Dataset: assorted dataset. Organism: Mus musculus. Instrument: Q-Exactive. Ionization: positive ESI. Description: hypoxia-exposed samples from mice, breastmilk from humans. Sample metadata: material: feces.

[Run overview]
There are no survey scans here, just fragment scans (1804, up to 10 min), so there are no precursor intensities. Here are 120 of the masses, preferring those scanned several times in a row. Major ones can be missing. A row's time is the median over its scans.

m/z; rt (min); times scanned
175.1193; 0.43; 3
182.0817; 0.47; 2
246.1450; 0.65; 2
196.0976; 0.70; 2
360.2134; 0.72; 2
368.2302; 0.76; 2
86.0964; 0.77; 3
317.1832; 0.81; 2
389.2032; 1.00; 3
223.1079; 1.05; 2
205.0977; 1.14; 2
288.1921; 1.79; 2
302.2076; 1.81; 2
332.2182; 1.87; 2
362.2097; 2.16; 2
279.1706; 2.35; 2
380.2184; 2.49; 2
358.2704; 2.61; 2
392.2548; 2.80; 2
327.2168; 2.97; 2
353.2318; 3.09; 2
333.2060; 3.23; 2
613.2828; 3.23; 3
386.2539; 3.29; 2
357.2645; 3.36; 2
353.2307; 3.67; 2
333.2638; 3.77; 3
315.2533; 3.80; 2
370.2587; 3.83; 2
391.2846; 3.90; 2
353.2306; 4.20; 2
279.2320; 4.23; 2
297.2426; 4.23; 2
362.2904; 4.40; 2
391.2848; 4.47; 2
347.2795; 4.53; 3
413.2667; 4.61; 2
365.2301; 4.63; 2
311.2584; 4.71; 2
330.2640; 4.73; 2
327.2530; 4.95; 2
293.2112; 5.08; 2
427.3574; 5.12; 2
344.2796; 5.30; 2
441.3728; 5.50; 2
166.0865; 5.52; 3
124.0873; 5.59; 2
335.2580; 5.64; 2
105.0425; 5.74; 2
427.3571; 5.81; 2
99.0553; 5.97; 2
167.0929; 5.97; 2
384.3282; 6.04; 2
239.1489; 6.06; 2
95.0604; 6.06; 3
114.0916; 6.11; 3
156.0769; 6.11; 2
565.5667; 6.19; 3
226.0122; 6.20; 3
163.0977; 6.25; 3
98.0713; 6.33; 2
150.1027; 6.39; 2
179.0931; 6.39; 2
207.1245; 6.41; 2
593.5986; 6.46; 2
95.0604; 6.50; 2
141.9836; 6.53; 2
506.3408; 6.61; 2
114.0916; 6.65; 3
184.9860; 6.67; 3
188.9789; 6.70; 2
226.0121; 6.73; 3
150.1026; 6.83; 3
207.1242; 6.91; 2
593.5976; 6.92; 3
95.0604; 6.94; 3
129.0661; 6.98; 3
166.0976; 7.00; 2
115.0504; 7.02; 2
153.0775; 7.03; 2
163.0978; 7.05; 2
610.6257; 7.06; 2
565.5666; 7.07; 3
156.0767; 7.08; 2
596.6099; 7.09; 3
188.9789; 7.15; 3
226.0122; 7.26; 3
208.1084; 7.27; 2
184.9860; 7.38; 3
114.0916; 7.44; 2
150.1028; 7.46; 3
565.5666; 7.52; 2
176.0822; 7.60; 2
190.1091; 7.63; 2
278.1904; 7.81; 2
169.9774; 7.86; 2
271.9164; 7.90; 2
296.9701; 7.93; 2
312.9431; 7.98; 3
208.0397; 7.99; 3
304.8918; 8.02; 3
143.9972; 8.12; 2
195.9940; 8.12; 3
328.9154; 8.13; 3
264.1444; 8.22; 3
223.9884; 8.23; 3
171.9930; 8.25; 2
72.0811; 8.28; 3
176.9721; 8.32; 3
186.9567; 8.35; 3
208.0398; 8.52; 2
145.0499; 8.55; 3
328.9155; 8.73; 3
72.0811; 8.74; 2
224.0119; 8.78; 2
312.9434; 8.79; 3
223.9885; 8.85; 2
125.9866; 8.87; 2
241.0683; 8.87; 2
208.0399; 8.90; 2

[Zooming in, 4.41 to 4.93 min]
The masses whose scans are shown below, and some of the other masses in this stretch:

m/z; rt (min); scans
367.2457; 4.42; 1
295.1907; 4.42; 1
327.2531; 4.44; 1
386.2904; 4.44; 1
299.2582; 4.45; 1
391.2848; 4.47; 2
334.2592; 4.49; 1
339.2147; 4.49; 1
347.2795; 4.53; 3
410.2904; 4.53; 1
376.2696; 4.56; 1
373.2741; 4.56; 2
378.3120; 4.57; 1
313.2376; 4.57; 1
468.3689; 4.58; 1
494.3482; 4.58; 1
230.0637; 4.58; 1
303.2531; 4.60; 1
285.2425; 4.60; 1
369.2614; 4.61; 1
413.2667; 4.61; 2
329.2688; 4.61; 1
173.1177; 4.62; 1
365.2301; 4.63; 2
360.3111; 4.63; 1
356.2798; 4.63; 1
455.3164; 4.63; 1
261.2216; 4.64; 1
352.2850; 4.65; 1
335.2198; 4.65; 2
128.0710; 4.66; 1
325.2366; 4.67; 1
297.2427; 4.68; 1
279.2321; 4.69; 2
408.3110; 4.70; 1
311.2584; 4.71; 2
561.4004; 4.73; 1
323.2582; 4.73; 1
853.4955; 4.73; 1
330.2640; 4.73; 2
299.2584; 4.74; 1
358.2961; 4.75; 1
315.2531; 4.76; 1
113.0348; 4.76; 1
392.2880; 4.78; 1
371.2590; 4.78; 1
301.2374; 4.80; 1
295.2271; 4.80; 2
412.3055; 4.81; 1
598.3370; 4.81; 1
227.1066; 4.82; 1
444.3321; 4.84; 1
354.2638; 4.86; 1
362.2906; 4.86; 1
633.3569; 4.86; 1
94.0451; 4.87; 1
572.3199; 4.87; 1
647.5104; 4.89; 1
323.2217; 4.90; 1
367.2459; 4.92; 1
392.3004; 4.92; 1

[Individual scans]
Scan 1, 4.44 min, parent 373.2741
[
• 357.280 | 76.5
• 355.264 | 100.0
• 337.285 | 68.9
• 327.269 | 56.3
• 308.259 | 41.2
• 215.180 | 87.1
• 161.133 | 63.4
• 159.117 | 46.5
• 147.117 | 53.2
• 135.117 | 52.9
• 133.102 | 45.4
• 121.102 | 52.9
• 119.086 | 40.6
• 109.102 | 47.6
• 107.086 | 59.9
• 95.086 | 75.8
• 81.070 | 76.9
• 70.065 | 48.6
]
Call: Losses from the precursor: H2O to 355.264, CH2O2 to 327.269. By mass alone: 161.133 C12H17+, 159.117 C12H15+, 147.117 C11H15+, 135.117 C10H15+, 133.102 C10H13+, 119.086 C9H11+, 109.102 C8H13+, 107.086 C8H11+, 95.086 C7H11+, 81.070 C6H9+, 70.065 C4H8N+. Commonly read as 70.065 (proline immonium), though other structures fit.

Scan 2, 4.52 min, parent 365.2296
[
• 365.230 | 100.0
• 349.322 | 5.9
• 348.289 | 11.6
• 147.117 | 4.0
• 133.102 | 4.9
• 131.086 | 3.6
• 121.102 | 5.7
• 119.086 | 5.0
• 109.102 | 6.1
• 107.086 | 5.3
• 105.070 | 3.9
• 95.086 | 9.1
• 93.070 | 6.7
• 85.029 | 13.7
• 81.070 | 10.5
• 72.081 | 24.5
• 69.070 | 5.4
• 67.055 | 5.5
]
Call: Best ion formula, uncertain: C19H34NaO5+.
Fragment ions:
- m/z 365.230 precursor
- m/z 147.117 C11H15+
- m/z 133.102 C10H13+
- m/z 131.086 C10H11+
- m/z 119.086 C9H11+
- m/z 109.102 C8H13+
- m/z 107.086 C8H11+
- m/z 105.070 C8H9+
- m/z 95.086 C7H11+
- m/z 93.070 C7H9+
- m/z 85.029 C4H5O2+
- m/z 81.070 C6H9+
- m/z 69.070 C5H9+
- m/z 67.055 C5H7+

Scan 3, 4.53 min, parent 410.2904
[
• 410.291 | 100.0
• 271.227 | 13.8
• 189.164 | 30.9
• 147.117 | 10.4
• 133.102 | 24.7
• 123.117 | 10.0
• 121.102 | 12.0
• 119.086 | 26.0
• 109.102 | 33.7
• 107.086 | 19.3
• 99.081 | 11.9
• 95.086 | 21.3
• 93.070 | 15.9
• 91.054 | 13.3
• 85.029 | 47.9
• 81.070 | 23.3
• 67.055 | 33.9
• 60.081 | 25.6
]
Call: [M+H]+ of CAR 16:3;O, C23H39NO5 (rule-based lipid annotation). The places of the oxygens and of any double bond are not determined.
Fragment ions:
- m/z 410.291 precursor
- m/z 271.227 C16H31O3+
- m/z 189.164 C14H21+
- m/z 147.117 C11H15+
- m/z 133.102 C10H13+
- m/z 123.117 C9H15+
- m/z 119.086 C9H11+
- m/z 109.102 C8H13+
- m/z 107.086 C8H11+
- m/z 99.081 C6H11O+
- m/z 95.086 C7H11+
- m/z 93.070 C7H9+
- m/z 91.054 C7H7+
- m/z 85.029 C4H5O2+
- m/z 81.070 C6H9+
- m/z 67.055 C5H7+
- m/z 60.081 C3H10N+

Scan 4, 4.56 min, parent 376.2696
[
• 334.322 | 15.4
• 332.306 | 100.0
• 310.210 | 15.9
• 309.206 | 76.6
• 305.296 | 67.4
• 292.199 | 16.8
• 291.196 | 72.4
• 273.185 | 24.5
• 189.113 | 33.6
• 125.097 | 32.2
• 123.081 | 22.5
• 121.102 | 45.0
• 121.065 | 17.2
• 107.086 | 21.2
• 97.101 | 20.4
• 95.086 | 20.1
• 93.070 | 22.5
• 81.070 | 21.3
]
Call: C19H38NO6+; most likely C19H34O6 as [M+NH4]+. No structure assigned.
Fragment ions:
- m/z 309.206 C18H29O4+
- m/z 291.196 C18H27O3+
- m/z 273.185 C18H25O2+
- m/z 189.113 C9H17O4+
- m/z 125.097 C8H13O+
- m/z 123.081 C8H11O+
- m/z 121.065 C8H9O+
- m/z 107.086 C8H11+
- m/z 97.101 C7H13+
- m/z 95.086 C7H11+
- m/z 93.070 C7H9+
- m/z 81.070 C6H9+

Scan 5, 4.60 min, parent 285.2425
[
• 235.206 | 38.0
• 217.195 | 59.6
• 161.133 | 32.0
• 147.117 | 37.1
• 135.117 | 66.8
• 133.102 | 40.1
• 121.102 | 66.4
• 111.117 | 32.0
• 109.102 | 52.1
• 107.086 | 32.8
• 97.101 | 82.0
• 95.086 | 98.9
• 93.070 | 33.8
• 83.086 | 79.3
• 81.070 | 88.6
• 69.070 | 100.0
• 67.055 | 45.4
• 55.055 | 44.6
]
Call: The ion is C17H33O3+.
Fragment ions:
- m/z 235.206 C16H27O+
- m/z 217.195 C16H25+
- m/z 147.117 C11H15+
- m/z 135.117 C10H15+
- m/z 133.102 C10H13+
- m/z 111.117 C8H15+
- m/z 109.102 C8H13+
- m/z 107.086 C8H11+
- m/z 97.101 C7H13+
- m/z 95.086 C7H11+
- m/z 93.070 C7H9+
- m/z 83.086 C6H11+
- m/z 81.070 C6H9+
- m/z 69.070 C5H9+
- m/z 67.055 C5H7+
- m/z 55.055 C4H7+

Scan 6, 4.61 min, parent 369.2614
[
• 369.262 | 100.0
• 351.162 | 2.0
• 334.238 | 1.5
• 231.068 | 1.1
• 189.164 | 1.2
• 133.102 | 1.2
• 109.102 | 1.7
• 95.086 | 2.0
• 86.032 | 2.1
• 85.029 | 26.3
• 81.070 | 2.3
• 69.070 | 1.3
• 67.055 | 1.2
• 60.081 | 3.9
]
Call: Best ion formula, uncertain: C19H38NaO5+.
Fragment ions:
- m/z 369.262 precursor
- m/z 189.164 C14H21+
- m/z 133.102 C10H13+
- m/z 109.102 C8H13+
- m/z 95.086 C7H11+
- m/z 85.029 C4H5O2+
- m/z 81.070 C6H9+
- m/z 69.070 C5H9+
- m/z 67.055 C5H7+

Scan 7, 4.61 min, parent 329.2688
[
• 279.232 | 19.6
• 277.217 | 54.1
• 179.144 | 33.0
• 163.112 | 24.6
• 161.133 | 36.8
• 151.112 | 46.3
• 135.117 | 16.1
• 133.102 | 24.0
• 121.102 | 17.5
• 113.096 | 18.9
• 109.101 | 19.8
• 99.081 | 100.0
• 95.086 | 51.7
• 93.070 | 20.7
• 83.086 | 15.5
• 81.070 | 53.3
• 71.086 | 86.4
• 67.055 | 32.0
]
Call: A weak lead: FA 18:1;O2 methyl ester, C19H36O4, [M+H]+.
Fragment ions:
- m/z 279.232 C18H31O2+
- m/z 277.217 C18H29O2+
- m/z 179.144 C12H19O+
- m/z 163.112 C11H15O+
- m/z 161.133 C12H17+
- m/z 151.112 C10H15O+
- m/z 135.117 C10H15+
- m/z 133.102 C10H13+
- m/z 113.096 C7H13O+
- m/z 109.101 C8H13+
- m/z 99.081 C6H11O+
- m/z 95.086 C7H11+
- m/z 93.070 C7H9+
- m/z 83.086 C6H11+
- m/z 81.070 C6H9+
- m/z 71.086 C5H11+
- m/z 67.055 C5H7+

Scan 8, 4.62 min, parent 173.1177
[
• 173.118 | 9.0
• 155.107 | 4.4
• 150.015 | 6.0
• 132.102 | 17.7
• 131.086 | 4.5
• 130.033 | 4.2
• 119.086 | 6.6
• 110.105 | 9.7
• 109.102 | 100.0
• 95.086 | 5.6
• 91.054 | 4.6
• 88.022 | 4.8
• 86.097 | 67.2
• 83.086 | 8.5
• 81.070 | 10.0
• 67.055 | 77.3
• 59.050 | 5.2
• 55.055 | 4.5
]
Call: Losses from the precursor: CH2O2 + H2O to 109.102. By mass alone: 132.102 C6H14NO2+, 109.102 C8H13+, 95.086 C7H11+, 83.086 C6H11+, 81.070 C6H9+, 67.055 C5H7+, 59.050 C3H7O+.

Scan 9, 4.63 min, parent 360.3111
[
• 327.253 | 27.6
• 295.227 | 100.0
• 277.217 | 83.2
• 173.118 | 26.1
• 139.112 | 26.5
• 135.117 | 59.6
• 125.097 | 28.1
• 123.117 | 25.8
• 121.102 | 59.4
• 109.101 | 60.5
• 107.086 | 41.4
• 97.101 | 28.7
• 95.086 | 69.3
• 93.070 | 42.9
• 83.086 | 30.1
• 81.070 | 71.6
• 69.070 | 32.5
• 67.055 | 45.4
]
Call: C20H42NO4+; most likely C20H38O4 as [M+NH4]+. No structure assigned.
Fragment ions:
- m/z 173.118 C9H17O3+
- m/z 139.112 C9H15O+
- m/z 135.117 C10H15+
- m/z 125.097 C8H13O+
- m/z 123.117 C9H15+
- m/z 109.101 C8H13+
- m/z 107.086 C8H11+
- m/z 97.101 C7H13+
- m/z 95.086 C7H11+
- m/z 93.070 C7H9+
- m/z 83.086 C6H11+
- m/z 81.070 C6H9+
- m/z 69.070 C5H9+
- m/z 67.055 C5H7+

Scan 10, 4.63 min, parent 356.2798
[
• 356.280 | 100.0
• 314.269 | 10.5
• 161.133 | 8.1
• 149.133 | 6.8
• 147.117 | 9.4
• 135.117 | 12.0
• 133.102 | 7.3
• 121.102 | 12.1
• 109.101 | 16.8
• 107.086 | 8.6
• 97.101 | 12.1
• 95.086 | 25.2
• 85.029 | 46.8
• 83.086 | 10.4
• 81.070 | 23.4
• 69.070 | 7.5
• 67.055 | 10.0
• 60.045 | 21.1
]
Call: Lipid: CAR 13:1 (C20H37NO4, [M+H]+).
Fragment ions:
- m/z 356.280 precursor
- m/z 314.269 C18H36NO3+ (C2H2O lost)
- m/z 161.133 C12H17+
- m/z 149.133 C11H17+
- m/z 147.117 C11H15+
- m/z 135.117 C10H15+
- m/z 133.102 C10H13+
- m/z 109.101 C8H13+
- m/z 107.086 C8H11+
- m/z 97.101 C7H13+
- m/z 95.086 C7H11+
- m/z 85.029 C4H5O2+
- m/z 83.086 C6H11+
- m/z 81.070 C6H9+
- m/z 69.070 C5H9+
- m/z 67.055 C5H7+
- m/z 60.045 C2H6NO+

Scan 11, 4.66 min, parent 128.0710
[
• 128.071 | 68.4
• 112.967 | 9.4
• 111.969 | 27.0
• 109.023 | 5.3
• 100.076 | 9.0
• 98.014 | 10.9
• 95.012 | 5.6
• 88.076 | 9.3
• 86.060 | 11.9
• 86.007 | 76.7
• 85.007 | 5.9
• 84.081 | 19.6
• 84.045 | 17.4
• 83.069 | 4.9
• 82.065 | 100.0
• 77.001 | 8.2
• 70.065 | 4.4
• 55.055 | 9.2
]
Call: Best ion formula, uncertain: C6H10NO2+.
Fragment ions:
- m/z 128.071 precursor
- m/z 100.076 C5H10NO+ (CO lost)
- m/z 86.060 C4H8NO+ (C2H2O lost)
- m/z 84.081 C5H10N+ (CO2 lost)
- m/z 84.045 C4H6NO+ (C2H4O lost)
- m/z 82.065 C5H8N+ (CH2O2 lost)
- m/z 70.065 C4H8N+ (C2H2O2 lost)
- m/z 55.055 C4H7+ (C2H3NO2 lost)

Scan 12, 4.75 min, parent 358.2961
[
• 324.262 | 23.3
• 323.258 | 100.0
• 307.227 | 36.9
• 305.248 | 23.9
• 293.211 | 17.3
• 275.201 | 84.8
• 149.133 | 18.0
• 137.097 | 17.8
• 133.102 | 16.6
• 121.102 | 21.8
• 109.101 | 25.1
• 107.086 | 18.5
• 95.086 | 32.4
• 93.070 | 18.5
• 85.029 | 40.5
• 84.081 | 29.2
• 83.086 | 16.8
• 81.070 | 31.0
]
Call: Best ion formula, uncertain: C20H40NO4+.
Fragment ions:
- m/z 323.258 C20H35O3+ (H2O + NH3 lost)
- m/z 305.248 C20H33O2+ (2 H2O + NH3 lost)
- m/z 149.133 C11H17+
- m/z 137.097 C9H13O+
- m/z 133.102 C10H13+
- m/z 109.101 C8H13+
- m/z 107.086 C8H11+
- m/z 95.086 C7H11+
- m/z 93.070 C7H9+
- m/z 85.029 C4H5O2+
- m/z 83.086 C6H11+
- m/z 81.070 C6H9+

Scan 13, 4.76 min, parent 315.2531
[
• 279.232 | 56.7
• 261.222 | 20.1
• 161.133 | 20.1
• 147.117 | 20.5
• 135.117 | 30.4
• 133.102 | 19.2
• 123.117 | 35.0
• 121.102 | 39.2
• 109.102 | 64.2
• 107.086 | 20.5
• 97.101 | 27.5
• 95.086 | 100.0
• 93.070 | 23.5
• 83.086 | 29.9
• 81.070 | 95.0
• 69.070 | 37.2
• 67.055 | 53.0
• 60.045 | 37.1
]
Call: A weak lead: FA 18:1;O2, C18H34O4, [M+H]+.
Fragment ions:
- m/z 279.232 C18H31O2+ (2 H2O lost)
- m/z 261.222 C18H29O+ (3 H2O lost)
- m/z 161.133 C12H17+
- m/z 147.117 C11H15+
- m/z 135.117 C10H15+
- m/z 133.102 C10H13+
- m/z 123.117 C9H15+
- m/z 109.102 C8H13+
- m/z 107.086 C8H11+
- m/z 97.101 C7H13+
- m/z 95.086 C7H11+
- m/z 93.070 C7H9+
- m/z 83.086 C6H11+
- m/z 81.070 C6H9+
- m/z 69.070 C5H9+
- m/z 67.055 C5H7+

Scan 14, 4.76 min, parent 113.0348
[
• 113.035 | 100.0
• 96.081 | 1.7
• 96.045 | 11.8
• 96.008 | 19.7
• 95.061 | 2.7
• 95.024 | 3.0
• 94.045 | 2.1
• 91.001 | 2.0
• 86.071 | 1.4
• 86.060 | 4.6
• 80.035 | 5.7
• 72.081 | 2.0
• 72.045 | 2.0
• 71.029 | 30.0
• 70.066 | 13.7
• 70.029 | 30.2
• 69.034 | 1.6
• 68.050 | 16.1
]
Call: Tentatively Uracil, O=c1cc[nH]c(=O)[nH]1 (C4H4N2O2, [M+H]+).

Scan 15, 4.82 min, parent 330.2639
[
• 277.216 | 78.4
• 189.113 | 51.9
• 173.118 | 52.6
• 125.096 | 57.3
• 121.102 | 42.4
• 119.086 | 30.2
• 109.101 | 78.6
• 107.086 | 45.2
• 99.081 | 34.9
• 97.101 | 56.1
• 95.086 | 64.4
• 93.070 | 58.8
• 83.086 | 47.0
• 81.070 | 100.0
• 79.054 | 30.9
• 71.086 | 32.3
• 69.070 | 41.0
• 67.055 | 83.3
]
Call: The ion is C18H36NO4+.
Fragment ions:
- m/z 277.216 C18H29O2+ (2 H2O + NH3 lost)
- m/z 189.113 C9H17O4+
- m/z 173.118 C9H17O3+
- m/z 125.096 C8H13O+
- m/z 119.086 C9H11+
- m/z 109.101 C8H13+
- m/z 107.086 C8H11+
- m/z 99.081 C6H11O+
- m/z 97.101 C7H13+
- m/z 95.086 C7H11+
- m/z 93.070 C7H9+
- m/z 83.086 C6H11+
- m/z 81.070 C6H9+
- m/z 79.054 C6H7+
- m/z 71.086 C5H11+
- m/z 69.070 C5H9+
- m/z 67.055 C5H7+

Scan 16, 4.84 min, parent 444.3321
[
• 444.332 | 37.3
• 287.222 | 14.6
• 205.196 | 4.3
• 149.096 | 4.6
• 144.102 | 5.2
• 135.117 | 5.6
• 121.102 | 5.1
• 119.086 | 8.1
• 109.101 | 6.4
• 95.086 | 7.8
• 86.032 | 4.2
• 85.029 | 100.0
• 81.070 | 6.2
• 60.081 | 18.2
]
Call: acylcarnitine; CAR 17:1;O2; C24H45NO6; [M+H]+.
Fragment ions:
- m/z 444.332 precursor
- m/z 287.222 C16H31O4+
- m/z 205.196 C15H25+
- m/z 149.096 C10H13O+
- m/z 144.102 C7H14NO2+
- m/z 135.117 C10H15+
- m/z 119.086 C9H11+
- m/z 109.101 C8H13+
- m/z 95.086 C7H11+
- m/z 85.029 C4H5O2+
- m/z 81.070 C6H9+
- m/z 60.081 C3H10N+

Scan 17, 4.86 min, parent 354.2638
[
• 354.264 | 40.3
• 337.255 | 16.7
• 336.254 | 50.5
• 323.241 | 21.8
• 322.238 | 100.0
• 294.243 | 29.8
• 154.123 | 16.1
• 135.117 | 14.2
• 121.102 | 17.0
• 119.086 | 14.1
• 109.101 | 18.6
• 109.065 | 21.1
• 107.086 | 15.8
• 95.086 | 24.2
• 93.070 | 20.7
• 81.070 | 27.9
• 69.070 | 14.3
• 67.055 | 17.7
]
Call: The ion is C20H36NO4+.
Fragment ions:
- m/z 354.264 precursor
- m/z 336.254 C20H34NO3+ (H2O lost)
- m/z 322.238 C19H32NO3+ (CH4O lost)
- m/z 294.243 C18H32NO2+ (C2H4O2 lost)
- m/z 154.123 C9H16NO+
- m/z 135.117 C10H15+
- m/z 119.086 C9H11+
- m/z 109.101 C8H13+
- m/z 109.065 C7H9O+
- m/z 107.086 C8H11+
- m/z 95.086 C7H11+
- m/z 93.070 C7H9+
- m/z 81.070 C6H9+
- m/z 69.070 C5H9+
- m/z 67.055 C5H7+

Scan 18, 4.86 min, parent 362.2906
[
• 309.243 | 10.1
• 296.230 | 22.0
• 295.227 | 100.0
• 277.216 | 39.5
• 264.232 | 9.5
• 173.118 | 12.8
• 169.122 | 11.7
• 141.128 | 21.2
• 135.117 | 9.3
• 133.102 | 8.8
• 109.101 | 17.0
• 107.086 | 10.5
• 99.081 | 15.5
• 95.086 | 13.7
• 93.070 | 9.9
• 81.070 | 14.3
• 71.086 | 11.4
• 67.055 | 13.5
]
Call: C19H40NO5+; most likely C19H36O5 as [M+NH4]+. No structure assigned.
Fragment ions:
- m/z 309.243 C19H33O3+ (2 H2O + NH3 lost)
- m/z 295.227 C18H31O3+
- m/z 277.216 C18H29O2+
- m/z 264.232 C17H30NO+
- m/z 173.118 C9H17O3+
- m/z 169.122 C10H17O2+
- m/z 141.128 C9H17O+
- m/z 135.117 C10H15+
- m/z 133.102 C10H13+
- m/z 109.101 C8H13+
- m/z 107.086 C8H11+
- m/z 99.081 C6H11O+
- m/z 95.086 C7H11+
- m/z 93.070 C7H9+
- m/z 81.070 C6H9+
- m/z 71.086 C5H11+
- m/z 67.055 C5H7+

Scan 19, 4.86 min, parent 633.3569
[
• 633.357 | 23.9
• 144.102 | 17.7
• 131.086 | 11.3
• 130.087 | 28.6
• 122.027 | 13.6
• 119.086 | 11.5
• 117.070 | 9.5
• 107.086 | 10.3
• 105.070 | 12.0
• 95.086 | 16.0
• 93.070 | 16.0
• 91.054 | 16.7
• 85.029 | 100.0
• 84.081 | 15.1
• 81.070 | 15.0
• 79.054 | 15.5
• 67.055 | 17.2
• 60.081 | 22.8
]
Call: By mass alone: 144.102 C7H14NO2+, 131.086 C10H11+, 130.087 C6H12NO2+, 119.086 C9H11+, 117.070 C9H9+, 107.086 C8H11+, 105.070 C8H9+, 95.086 C7H11+, 93.070 C7H9+, 91.054 C7H7+, 85.029 C4H5O2+, 84.081 C5H10N+, 81.070 C6H9+, 79.054 C6H7+, 67.055 C5H7+, 60.081 C3H10N+. Commonly read as 91.054 (benzyl or tropylium), 85.029 (the acylcarnitine marker), 84.081 (lysine or pipecolate immonium), though other structures fit. Tentative formulas, best first: C34H53N2O7S+, score 0.42.

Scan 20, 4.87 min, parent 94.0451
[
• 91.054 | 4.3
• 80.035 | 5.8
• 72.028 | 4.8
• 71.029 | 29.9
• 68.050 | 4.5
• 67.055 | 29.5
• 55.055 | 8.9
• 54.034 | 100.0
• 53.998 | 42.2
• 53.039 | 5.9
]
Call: Unknown.

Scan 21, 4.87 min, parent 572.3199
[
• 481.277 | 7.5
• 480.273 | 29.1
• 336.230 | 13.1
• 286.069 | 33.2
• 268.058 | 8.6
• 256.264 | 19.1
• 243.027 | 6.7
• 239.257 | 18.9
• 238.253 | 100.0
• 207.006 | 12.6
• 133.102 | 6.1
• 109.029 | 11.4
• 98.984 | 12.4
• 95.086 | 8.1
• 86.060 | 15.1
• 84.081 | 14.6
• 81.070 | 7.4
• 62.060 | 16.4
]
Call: By mass alone: 133.102 C10H13+, 109.029 C6H5O2+, 95.086 C7H11+, 86.060 C4H8NO+, 84.081 C5H10N+, 81.070 C6H9+, 62.060 C2H8NO+. Tentative formulas, best first: C25H51NO11P+, score 0.36; C30H47NNaO8+, score 0.09.

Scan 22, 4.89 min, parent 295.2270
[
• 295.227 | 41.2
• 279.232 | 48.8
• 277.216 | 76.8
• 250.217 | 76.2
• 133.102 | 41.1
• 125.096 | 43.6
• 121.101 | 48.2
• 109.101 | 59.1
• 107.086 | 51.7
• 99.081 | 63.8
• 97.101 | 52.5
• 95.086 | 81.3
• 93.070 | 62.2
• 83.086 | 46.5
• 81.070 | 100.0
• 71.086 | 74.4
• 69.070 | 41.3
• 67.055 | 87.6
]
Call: The ion is C18H31O3+.
Fragment ions:
- m/z 295.227 precursor
- m/z 277.216 C18H29O2+ (H2O lost)
- m/z 133.102 C10H13+
- m/z 125.096 C8H13O+
- m/z 109.101 C8H13+
- m/z 107.086 C8H11+
- m/z 99.081 C6H11O+
- m/z 97.101 C7H13+
- m/z 95.086 C7H11+
- m/z 93.070 C7H9+
- m/z 83.086 C6H11+
- m/z 81.070 C6H9+
- m/z 71.086 C5H11+
- m/z 69.070 C5H9+
- m/z 67.055 C5H7+

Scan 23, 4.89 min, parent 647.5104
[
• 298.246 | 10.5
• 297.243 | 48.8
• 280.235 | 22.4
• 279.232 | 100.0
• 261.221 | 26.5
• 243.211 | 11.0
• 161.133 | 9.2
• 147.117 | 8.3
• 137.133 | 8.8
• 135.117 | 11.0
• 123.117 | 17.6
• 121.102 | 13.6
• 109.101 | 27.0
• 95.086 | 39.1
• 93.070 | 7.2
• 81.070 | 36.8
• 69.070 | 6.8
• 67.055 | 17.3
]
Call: Best ion formula, uncertain: C36H71O9+. Another ion of the same compound would help confirm this.
Fragment ions:
- m/z 297.243 C18H33O3+
- m/z 279.232 C18H31O2+
- m/z 261.221 C18H29O+
- m/z 243.211 C18H27+
- m/z 161.133 C12H17+
- m/z 147.117 C11H15+
- m/z 137.133 C10H17+
- m/z 135.117 C10H15+
- m/z 123.117 C9H15+
- m/z 109.101 C8H13+
- m/z 95.086 C7H11+
- m/z 93.070 C7H9+
- m/z 81.070 C6H9+
- m/z 69.070 C5H9+
- m/z 67.055 C5H7+

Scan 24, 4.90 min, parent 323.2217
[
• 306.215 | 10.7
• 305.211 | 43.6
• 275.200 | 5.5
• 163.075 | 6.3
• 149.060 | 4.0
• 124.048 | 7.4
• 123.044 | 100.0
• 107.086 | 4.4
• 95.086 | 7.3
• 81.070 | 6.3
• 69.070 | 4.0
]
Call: The ion is C19H31O4+.
Fragment ions:
- m/z 305.211 C19H29O3+ (H2O lost)
- m/z 275.200 C18H27O2+ (CH4O2 lost)
- m/z 163.075 C10H11O2+
- m/z 149.060 C9H9O2+
- m/z 123.044 C7H7O2+
- m/z 107.086 C8H11+
- m/z 95.086 C7H11+
- m/z 81.070 C6H9+
- m/z 69.070 C5H9+

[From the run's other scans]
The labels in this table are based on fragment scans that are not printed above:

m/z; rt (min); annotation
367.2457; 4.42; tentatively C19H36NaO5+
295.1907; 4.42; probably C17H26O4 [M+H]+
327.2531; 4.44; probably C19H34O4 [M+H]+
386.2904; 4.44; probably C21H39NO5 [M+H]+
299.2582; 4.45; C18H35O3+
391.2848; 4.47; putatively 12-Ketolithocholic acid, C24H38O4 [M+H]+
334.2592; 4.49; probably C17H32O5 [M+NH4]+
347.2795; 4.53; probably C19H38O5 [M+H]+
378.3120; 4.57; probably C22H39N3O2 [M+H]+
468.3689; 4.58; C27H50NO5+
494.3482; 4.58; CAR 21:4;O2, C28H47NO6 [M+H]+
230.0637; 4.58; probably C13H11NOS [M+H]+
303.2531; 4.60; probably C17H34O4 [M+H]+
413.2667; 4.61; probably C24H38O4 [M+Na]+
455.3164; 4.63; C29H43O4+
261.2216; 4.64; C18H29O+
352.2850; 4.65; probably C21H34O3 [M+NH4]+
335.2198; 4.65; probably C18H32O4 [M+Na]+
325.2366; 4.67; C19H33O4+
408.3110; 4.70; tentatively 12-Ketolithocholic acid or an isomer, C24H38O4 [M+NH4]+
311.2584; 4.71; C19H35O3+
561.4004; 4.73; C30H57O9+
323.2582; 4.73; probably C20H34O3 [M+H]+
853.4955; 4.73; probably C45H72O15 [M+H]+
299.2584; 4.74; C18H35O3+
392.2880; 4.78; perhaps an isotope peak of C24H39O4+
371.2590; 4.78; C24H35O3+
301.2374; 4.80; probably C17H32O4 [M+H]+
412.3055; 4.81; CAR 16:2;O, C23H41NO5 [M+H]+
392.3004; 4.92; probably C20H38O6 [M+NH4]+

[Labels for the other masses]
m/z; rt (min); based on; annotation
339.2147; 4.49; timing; probably [M+Na]+ of the molecule that gives 334.2592 (C17H32O5)
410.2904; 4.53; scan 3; CAR 16:3;O, C23H39NO5 [M+H]+
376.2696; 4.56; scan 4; probably C19H34O6 [M+NH4]+
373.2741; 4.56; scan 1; unknown
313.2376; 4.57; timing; probably [M+H]+ of the molecule that gives 335.2198 (C18H32O4)
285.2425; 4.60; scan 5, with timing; probably [M+H-H2O]+ of the molecule that gives 303.2531 (C17H34O4)
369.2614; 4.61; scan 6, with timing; probably [M+Na]+ of the molecule that gives 347.2795 (C19H38O5)
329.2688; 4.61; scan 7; tentatively FA 18:1;O2 methyl ester, C19H36O4 [M+H]+
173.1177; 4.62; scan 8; unknown
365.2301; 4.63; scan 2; tentatively C19H34NaO5+
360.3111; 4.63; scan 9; probably C20H38O4 [M+NH4]+
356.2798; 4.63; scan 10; CAR 13:1, C20H37NO4 [M+H]+
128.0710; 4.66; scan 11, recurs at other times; tentatively C6H10NO2+ (perhaps background, or a peak's tail)
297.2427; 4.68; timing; probably [M+H-H2O]+ of the molecule that gives 315.2531 (tentatively FA 18:1;O2)
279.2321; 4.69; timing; probably [M+H-2H2O]+ of the molecule that gives 315.2531 (tentatively FA 18:1;O2)
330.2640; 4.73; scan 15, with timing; probably [M+NH4]+ of the molecule that gives 335.2198 (C18H32O4)
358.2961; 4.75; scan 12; tentatively C20H40NO4+
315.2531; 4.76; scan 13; tentatively FA 18:1;O2, C18H34O4 [M+H]+
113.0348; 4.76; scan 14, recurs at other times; tentatively Uracil, C4H4N2O2 [M+H]+ (perhaps background, or a peak's tail)
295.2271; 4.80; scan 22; C18H31O3+
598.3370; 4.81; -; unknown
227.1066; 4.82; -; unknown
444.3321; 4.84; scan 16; CAR 17:1;O2, C24H45NO6 [M+H]+
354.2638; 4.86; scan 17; C20H36NO4+
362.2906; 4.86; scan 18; probably C19H36O5 [M+NH4]+
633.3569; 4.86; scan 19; unknown
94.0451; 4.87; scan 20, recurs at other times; unknown (perhaps background, or a peak's tail)
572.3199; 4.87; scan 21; unknown
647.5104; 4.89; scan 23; tentatively C36H71O9+
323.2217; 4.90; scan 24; C19H31O4+
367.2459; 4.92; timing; probably [M+Na]+ of the molecule that gives 362.2906 (C19H36O5)

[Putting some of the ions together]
- At 4.49 min, 2 masses probably come from one molecule, C17H32O5: 334.2592 [M+NH4]+ and 339.2147 [M+Na]+.
- At 4.53 min, 2 masses probably come from one molecule, C19H38O5: 347.2795 [M+H]+ and 369.2614 [M+Na]+.
- At 4.60 min, 2 masses probably come from one molecule, C17H34O4: 303.2531 [M+H]+ and 285.2425 [M+H-H2O]+.
- At 4.65 min, 3 masses probably come from one molecule, C18H32O4: 335.2198 [M+Na]+, 313.2376 [M+H]+ and 330.2640 [M+NH4]+.
- At 4.76 min, 3 masses probably come from one molecule, tentatively FA 18:1;O2 (C18H34O4): 315.2531 [M+H]+, 297.2427 [M+H-H2O]+ and 279.2321 [M+H-2H2O]+.
- At 4.86 min, 2 masses probably come from one molecule, C19H36O5: 362.2906 [M+NH4]+ and 367.2459 [M+Na]+.